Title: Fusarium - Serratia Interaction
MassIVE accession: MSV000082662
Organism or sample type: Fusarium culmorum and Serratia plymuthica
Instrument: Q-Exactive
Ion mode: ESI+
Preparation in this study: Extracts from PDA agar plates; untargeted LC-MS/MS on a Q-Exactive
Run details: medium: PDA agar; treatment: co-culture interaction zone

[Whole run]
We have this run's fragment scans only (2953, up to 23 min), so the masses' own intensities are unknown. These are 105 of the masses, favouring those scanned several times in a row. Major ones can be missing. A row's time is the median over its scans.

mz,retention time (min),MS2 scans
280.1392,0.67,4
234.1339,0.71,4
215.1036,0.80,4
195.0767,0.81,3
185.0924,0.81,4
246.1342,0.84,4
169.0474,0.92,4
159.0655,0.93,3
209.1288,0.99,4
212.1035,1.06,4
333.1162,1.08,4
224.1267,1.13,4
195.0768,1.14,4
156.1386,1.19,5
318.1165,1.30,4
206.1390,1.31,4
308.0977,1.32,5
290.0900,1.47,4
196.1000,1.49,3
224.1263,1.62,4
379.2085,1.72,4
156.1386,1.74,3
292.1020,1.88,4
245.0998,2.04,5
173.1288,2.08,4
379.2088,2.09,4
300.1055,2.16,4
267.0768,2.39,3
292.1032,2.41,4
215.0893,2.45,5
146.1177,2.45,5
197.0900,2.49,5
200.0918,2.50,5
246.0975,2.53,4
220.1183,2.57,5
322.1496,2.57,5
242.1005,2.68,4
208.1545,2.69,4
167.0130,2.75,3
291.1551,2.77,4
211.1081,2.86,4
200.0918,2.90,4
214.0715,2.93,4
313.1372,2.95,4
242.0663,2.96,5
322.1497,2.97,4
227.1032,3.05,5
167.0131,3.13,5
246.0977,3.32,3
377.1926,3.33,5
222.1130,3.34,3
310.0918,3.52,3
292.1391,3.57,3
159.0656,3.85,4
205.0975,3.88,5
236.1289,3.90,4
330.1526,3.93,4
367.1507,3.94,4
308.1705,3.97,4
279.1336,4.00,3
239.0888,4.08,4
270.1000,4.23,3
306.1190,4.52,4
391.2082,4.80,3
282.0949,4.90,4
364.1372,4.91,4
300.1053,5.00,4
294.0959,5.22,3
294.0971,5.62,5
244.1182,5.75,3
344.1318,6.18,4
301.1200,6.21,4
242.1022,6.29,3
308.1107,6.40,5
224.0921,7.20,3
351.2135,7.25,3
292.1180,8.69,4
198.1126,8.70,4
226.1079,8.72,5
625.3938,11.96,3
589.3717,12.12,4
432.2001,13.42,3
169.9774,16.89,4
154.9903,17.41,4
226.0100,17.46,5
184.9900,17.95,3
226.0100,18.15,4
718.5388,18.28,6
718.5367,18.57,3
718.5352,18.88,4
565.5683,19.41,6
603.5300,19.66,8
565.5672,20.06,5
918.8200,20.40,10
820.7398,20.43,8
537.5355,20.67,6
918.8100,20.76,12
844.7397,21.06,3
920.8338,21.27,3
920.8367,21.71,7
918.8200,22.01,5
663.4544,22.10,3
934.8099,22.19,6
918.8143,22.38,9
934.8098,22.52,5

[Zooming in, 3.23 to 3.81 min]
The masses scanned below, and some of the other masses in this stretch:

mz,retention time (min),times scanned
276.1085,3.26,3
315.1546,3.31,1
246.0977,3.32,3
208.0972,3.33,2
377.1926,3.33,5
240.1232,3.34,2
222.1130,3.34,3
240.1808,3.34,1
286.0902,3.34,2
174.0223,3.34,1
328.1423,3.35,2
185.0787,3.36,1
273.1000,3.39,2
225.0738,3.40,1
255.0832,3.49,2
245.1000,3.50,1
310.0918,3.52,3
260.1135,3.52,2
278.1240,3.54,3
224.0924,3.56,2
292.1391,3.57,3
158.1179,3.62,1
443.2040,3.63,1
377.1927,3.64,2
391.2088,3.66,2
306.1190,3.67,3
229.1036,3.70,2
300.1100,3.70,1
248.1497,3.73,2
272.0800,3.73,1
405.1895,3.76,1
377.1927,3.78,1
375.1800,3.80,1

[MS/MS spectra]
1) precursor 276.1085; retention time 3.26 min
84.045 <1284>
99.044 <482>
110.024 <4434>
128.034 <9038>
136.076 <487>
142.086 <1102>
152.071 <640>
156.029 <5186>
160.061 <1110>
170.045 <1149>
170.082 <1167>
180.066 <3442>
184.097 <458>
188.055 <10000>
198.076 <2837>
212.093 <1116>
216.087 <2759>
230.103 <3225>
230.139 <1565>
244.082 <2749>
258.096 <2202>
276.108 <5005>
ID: The ion is C11H18NO7+. Confidence 0.99. Class: Carboxylic acids and derivatives.
Assigned peaks: 84.045 = C4H6NO+; 99.044 = C5H7O2+; 110.024 = C5H4NO2+; 128.034 = C5H6NO3+; 136.076 = C8H10NO+; 142.086 = C7H12NO2+; 152.071 = C8H10NO2+; 156.029 = C6H6NO4+; 160.061 = C6H10NO4+; 170.045 = C7H8NO4+; 170.082 = C8H12NO3+; 180.066 = C9H10NO3+; 184.097 = C9H14NO3+ loss of C2H4O4; 188.055 = C7H10NO5+ loss of C4H8O2; 198.076 = C9H12NO4+ loss of C2H6O3; 212.093 = C10H14NO4+ loss of CH2O2 + H2O; 216.087 = C9H14NO5+ loss of C2H4O2; 230.103 = C10H16NO5+ loss of CH2O2; 244.082 = C10H14NO6+ loss of CH4O; 258.096 = C11H16NO6+ loss of H2O; 276.108 = precursor

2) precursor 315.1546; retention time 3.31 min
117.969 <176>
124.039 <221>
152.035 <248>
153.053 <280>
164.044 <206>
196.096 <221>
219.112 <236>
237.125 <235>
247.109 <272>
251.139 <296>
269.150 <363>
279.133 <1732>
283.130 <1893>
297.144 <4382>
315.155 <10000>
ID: The ion is C14H23N2O6+. Confidence 1.00.
Assigned peaks: 124.039 = C6H6NO2+; 152.035 = C7H6NO3+; 196.096 = C10H14NO3+; 219.112 = C12H15N2O2+; 237.125 = C12H17N2O3+ loss of C2H6O3; 247.109 = C13H15N2O3+; 251.139 = C13H19N2O3+ loss of CH2O2 + H2O; 269.150 = C13H21N2O4+ loss of CH2O2; 279.133 = C14H19N2O4+ loss of 2 H2O; 283.130 = C13H19N2O5+ loss of CH4O; 297.144 = C14H21N2O5+ loss of H2O; 315.155 = precursor

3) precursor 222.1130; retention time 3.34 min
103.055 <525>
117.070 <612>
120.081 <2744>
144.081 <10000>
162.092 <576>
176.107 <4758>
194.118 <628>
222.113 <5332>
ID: The ion is C12H16NO3+. Confidence 1.00. Class: Carboxylic acids and derivatives.
Assigned peaks: 103.055 = C8H7+; 117.070 = C9H9+; 120.081 = C8H10N+; 144.081 = C10H10N+ loss of C2H6O3; 162.092 = C10H12NO+ loss of C2H4O2; 176.107 = C11H14NO+ loss of CH2O2; 194.118 = C11H16NO2+ loss of CO; 222.113 = precursor

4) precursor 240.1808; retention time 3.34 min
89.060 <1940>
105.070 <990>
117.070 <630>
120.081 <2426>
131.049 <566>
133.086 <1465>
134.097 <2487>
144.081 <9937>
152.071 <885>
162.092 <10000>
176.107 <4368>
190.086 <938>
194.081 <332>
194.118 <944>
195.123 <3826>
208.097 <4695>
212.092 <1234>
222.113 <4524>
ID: Tentative composition C10H26NO5+. This scan alone may not settle the call. Some main peaks are unassigned, so the spectrum may be mixed.

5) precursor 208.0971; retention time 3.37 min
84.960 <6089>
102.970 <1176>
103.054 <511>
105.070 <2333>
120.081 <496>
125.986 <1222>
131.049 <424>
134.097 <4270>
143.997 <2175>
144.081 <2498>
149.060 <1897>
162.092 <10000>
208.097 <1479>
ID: The ion is C11H14NO3+. Confidence 1.00.
Assigned peaks: 103.054 = C8H7+; 105.070 = C8H9+; 120.081 = C8H10N+ loss of C3H4O3; 131.049 = C9H7O+ loss of C2H7NO2; 134.097 = C9H12N+ loss of C2H2O3; 144.081 = C10H10N+ loss of CH2O2 + H2O; 149.060 = C9H9O2+ loss of C2H5NO; 162.092 = C10H12NO+ loss of CH2O2; 208.097 = precursor

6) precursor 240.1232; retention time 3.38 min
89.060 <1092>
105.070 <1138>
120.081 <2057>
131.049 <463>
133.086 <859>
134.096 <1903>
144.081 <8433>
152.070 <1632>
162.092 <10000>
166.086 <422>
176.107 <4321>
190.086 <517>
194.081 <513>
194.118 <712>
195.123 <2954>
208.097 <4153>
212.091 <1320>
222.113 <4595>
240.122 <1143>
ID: Likely formula C12H17NO4 ([M+H]+, ion C12H18NO4+). Confidence 0.99. Class: Carboxylic acids and derivatives.
Assigned peaks: 89.060 = C4H9O2+; 105.070 = C8H9+; 120.081 = C8H10N+; 131.049 = C9H7O+; 133.086 = C6H13O3+; 134.096 = C9H12N+; 144.081 = C10H10N+; 152.070 = C8H10NO2+ loss of C4H8O2; 162.092 = C10H12NO+ loss of C2H6O3; 166.086 = C9H12NO2+ loss of C3H6O2; 176.107 = C11H14NO+ loss of CH2O2 + H2O; 190.086 = C11H12NO2+; 194.081 = C10H12NO3+ loss of C2H6O; 194.118 = C11H16NO2+ loss of CH2O2; 208.097 = C11H14NO3+ loss of CH4O; 212.091 = C10H14NO4+ loss of C2H4; 222.113 = C12H16NO3+ loss of H2O; 240.122 = precursor
Structure candidates for C12H17NO4 [M+H]+, most likely first: COC(O)CNC(Cc1ccccc1)C(=O)O (in silico) (0.16); other (0.84)

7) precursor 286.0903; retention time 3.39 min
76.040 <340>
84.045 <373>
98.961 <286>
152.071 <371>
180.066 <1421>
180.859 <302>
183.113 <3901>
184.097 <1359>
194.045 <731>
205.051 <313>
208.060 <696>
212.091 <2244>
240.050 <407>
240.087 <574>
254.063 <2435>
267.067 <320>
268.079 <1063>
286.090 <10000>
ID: Tentative composition C10H17NNaO7+. Confidence 0.51.
Assigned peaks: 76.040 = C2H6NO2+; 84.045 = C4H6NO+; 152.071 = C8H10NO2+; 180.066 = C9H10NO3+; 184.097 = C9H14NO3+; 194.045 = C9H8NO4+; 208.060 = C10H10NO4+; 212.091 = C10H14NO4+; 254.063 = C9H13NNaO6+ loss of CH4O; 268.079 = C10H15NNaO6+ loss of H2O; 286.090 = precursor

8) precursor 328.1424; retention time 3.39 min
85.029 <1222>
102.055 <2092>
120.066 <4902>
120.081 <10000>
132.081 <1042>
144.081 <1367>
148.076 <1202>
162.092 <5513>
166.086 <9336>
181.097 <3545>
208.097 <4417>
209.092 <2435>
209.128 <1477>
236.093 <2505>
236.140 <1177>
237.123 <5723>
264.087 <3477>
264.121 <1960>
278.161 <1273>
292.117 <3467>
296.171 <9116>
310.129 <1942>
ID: By mass alone: 144.081 C10H10N+, 132.081 C9H10N+, 120.081 C8H10N+, 120.066 C4H10NO3+, 102.055 C4H8NO2+, 85.029 C4H5O2+. Formula: undetermined. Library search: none.

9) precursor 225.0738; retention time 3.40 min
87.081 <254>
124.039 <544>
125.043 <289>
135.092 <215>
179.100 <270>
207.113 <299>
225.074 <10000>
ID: Tentative composition C9H14NaO5+. Another ion of the same compound would help confirm this.

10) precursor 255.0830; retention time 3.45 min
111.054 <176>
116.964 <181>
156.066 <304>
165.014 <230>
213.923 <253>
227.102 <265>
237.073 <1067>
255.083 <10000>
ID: Precursor loses H2O to 237.073. Formula: undetermined. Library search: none.

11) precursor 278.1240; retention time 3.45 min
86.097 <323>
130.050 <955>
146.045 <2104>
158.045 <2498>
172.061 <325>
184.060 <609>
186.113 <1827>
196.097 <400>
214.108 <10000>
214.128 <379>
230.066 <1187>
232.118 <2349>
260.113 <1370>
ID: Likely formula C11H19NO7 ([M+H]+, ion C11H20NO7+). Confidence 0.98. Class: Carboxylic acids and derivatives.
Assigned peaks: 130.050 = C5H8NO3+; 146.045 = C5H8NO4+; 158.045 = C6H8NO4+; 184.060 = C8H10NO4+; 186.113 = C9H16NO3+ loss of C2H4O4; 196.097 = C10H14NO3+; 214.108 = C10H16NO4+ loss of CH2O2 + H2O; 230.066 = C9H12NO6+; 232.118 = C10H18NO5+ loss of CH2O2; 260.113 = C11H18NO6+ loss of H2O
Structure candidates for C11H19NO7 [M+H]+, most likely first: CC(C)CC(NC(C(=O)O)C(O)CC(=O)O)C(=O)O (in silico) (0.13); CC(C)CC(NC(CC(O)C(=O)O)C(=O)O)C(=O)O (in silico) (0.06); other (0.81)

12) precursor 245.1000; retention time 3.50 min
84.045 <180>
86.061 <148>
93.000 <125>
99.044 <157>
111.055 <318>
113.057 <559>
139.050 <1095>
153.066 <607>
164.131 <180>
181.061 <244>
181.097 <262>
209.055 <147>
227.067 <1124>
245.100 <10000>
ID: Precursor loses C5H8O4 to 113.057. By mass alone: 139.050 C6H7N2O2+, 111.055 C5H7N2O+, 86.061 C4H8NO+, 84.045 C4H6NO+. Formula: undetermined. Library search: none.

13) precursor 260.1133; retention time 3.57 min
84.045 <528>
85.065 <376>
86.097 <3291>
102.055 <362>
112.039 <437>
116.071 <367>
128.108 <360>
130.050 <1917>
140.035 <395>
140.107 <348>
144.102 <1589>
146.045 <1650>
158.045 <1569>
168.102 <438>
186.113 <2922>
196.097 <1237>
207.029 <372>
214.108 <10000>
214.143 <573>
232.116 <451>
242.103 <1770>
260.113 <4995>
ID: The ion is C11H18NO6+. Confidence 1.00. Class: Carboxylic acids and derivatives.
Assigned peaks: 84.045 = C4H6NO+; 86.097 = C5H12N+; 112.039 = C5H6NO2+; 130.050 = C5H8NO3+; 144.102 = C7H14NO2+; 146.045 = C5H8NO4+; 158.045 = C6H8NO4+; 168.102 = C9H14NO2+ loss of C2H4O4; 186.113 = C9H16NO3+ loss of C2H2O3; 196.097 = C10H14NO3+ loss of CH2O2 + H2O; 214.108 = C10H16NO4+ loss of CH2O2; 242.103 = C11H16NO5+ loss of H2O; 260.113 = precursor

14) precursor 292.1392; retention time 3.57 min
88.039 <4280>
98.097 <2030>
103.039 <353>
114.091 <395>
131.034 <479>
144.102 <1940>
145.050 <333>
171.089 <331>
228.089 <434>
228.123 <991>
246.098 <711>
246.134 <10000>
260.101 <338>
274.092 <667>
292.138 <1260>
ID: Likely formula C12H21NO7 ([M+H]+, ion C12H22NO7+). Confidence 0.94. Class: Carboxylic acids and derivatives.
Assigned peaks: 88.039 = C3H6NO2+; 98.097 = C6H12N+; 131.034 = C5H7O4+; 144.102 = C7H14NO2+; 228.123 = C11H18NO4+ loss of CH2O2 + H2O; 246.098 = C10H16NO6+ loss of C2H6O; 246.134 = C11H20NO5+ loss of CH2O2; 292.138 = precursor

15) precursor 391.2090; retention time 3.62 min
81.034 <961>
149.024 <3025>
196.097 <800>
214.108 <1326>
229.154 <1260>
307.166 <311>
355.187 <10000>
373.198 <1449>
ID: Likely formula C17H30N2O8 ([M+H]+, ion C17H31N2O8+). Confidence 0.95. Class: Carboxylic acids and derivatives.
Assigned peaks: 81.034 = C5H5O+; 149.024 = C8H5O3+; 196.097 = C10H14NO3+; 214.108 = C10H16NO4+; 229.154 = C11H21N2O3+; 355.187 = C17H27N2O6+ loss of 2 H2O; 373.198 = C17H29N2O7+ loss of H2O
Structure candidates for C17H30N2O8 [M+H]+, most likely first: CC(C)CC(NC(=O)C1CCCN1CC(=O)C(O)C(O)C(O)CO)C(=O)O (in silico) (0.11); CCC(C)C(NC(=O)C1CCCN1CC(=O)C(O)C(O)C(O)CO)C(=O)O (in silico) (0.03); other (0.86)

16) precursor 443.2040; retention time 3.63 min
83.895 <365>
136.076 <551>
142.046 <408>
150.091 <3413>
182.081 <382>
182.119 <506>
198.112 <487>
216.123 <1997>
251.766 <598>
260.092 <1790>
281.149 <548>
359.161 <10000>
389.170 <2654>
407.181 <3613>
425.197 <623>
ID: Tentative composition C20H31N2O9+. Confidence 0.53.
Assigned peaks: 136.076 = C8H10NO+; 150.091 = C9H12NO+; 182.119 = C10H16NO2+; 198.112 = C10H16NO3+; 216.123 = C10H18NO4+; 281.149 = C14H21N2O4+; 359.161 = C19H23N2O5+; 389.170 = C20H25N2O6+ loss of 3 H2O; 407.181 = C20H27N2O7+ loss of 2 H2O

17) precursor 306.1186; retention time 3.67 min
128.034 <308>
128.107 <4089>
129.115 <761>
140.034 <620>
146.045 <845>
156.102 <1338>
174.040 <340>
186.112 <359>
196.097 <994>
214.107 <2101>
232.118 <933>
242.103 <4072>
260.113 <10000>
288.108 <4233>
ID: The ion is C12H20NO8+. Confidence 1.00. Class: Carboxylic acids and derivatives.
Assigned peaks: 128.107 = C7H14NO+; 140.034 = C6H6NO3+; 146.045 = C5H8NO4+; 156.102 = C8H14NO2+; 196.097 = C10H14NO3+; 214.107 = C10H16NO4+ loss of C2H4O4; 232.118 = C10H18NO5+ loss of C2H2O3; 242.103 = C11H16NO5+ loss of CH2O2 + H2O; 260.113 = C11H18NO6+ loss of CH2O2; 288.108 = C12H18NO7+ loss of H2O

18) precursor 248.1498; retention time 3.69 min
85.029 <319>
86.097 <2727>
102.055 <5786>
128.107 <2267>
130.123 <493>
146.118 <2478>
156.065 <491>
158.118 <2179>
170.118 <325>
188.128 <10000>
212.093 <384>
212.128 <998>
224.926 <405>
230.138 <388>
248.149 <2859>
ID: Likely formula C11H21NO5 ([M+H]+, ion C11H22NO5+). Confidence 0.86. Class: Carboxylic acids and derivatives.
Assigned peaks: 86.097 = C5H12N+; 102.055 = C4H8NO2+; 128.107 = C7H14NO+; 130.123 = C7H16NO+; 146.118 = C7H16NO2+; 158.118 = C8H16NO2+ loss of C3H6O3; 188.128 = C9H18NO3+ loss of C2H4O2; 212.128 = C11H18NO3+ loss of 2 H2O; 248.149 = precursor

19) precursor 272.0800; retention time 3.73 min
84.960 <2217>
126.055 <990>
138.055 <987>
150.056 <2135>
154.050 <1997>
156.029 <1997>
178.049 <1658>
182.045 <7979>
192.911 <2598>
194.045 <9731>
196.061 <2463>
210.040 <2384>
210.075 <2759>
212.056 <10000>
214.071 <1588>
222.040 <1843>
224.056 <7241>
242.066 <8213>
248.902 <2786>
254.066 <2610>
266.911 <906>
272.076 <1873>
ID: Reads as metal adduct ion. Confidence 0.62.

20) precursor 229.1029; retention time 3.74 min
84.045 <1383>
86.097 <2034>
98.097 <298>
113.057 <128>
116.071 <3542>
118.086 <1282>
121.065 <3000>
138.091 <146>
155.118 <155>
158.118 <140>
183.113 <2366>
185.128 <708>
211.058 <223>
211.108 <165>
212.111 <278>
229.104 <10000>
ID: Formula: undetermined. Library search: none.

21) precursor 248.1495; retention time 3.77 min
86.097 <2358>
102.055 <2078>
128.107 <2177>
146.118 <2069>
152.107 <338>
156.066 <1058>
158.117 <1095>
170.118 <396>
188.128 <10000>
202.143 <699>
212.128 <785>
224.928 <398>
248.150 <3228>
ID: Likely formula C11H21NO5 ([M+H]+, ion C11H22NO5+). Confidence 0.86. Class: Carboxylic acids and derivatives.
Assigned peaks: 86.097 = C5H12N+; 102.055 = C4H8NO2+; 128.107 = C7H14NO+; 146.118 = C7H16NO2+; 158.117 = C8H16NO2+ loss of C3H6O3; 188.128 = C9H18NO3+ loss of C2H4O2; 202.143 = C10H20NO3+ loss of CH2O2; 212.128 = C11H18NO3+ loss of 2 H2O; 248.150 = precursor

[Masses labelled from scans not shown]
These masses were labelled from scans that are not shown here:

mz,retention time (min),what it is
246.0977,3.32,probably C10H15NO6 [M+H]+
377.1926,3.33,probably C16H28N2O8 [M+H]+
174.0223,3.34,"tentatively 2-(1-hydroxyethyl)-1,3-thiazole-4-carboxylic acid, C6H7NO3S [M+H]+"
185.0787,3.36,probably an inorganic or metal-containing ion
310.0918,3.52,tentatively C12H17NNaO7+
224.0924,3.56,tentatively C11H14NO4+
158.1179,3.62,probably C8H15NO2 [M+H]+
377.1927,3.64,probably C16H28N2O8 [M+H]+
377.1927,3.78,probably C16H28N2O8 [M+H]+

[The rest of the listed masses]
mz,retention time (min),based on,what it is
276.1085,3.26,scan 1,C11H18NO7+
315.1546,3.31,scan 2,C14H23N2O6+
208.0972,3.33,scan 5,C11H14NO3+
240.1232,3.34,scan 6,probably C12H17NO4 [M+H]+
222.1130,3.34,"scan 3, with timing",probably [M+H-H2O]+ of the molecule that gives 240.1232 (C12H17NO4)
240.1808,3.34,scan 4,tentatively C10H26NO5+ (the spectrum may be mixed)
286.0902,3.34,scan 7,tentatively C10H17NNaO7+
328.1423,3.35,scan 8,unknown
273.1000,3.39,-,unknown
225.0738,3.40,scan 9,tentatively C9H14NaO5+
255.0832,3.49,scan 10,unknown
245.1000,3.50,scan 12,unknown
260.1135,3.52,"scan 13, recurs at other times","C11H18NO6+ (perhaps background, or a peak's tail)"
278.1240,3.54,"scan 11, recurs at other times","probably C11H19NO7 [M+H]+ (perhaps background, or a peak's tail)"
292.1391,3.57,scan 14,probably C12H21NO7 [M+H]+
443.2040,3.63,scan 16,tentatively C20H31N2O9+
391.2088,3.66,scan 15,probably C17H30N2O8 [M+H]+
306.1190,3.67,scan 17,C12H20NO8+
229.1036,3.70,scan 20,unknown
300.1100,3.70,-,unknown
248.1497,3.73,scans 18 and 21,probably C11H21NO5 [M+H]+
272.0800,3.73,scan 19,probably a metal adduct ion
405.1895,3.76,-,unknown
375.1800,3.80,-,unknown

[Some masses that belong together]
- At 3.34 min, 2 masses probably come from one molecule, C12H17NO4: 240.1232 [M+H]+ and 222.1130 [M+H-H2O]+.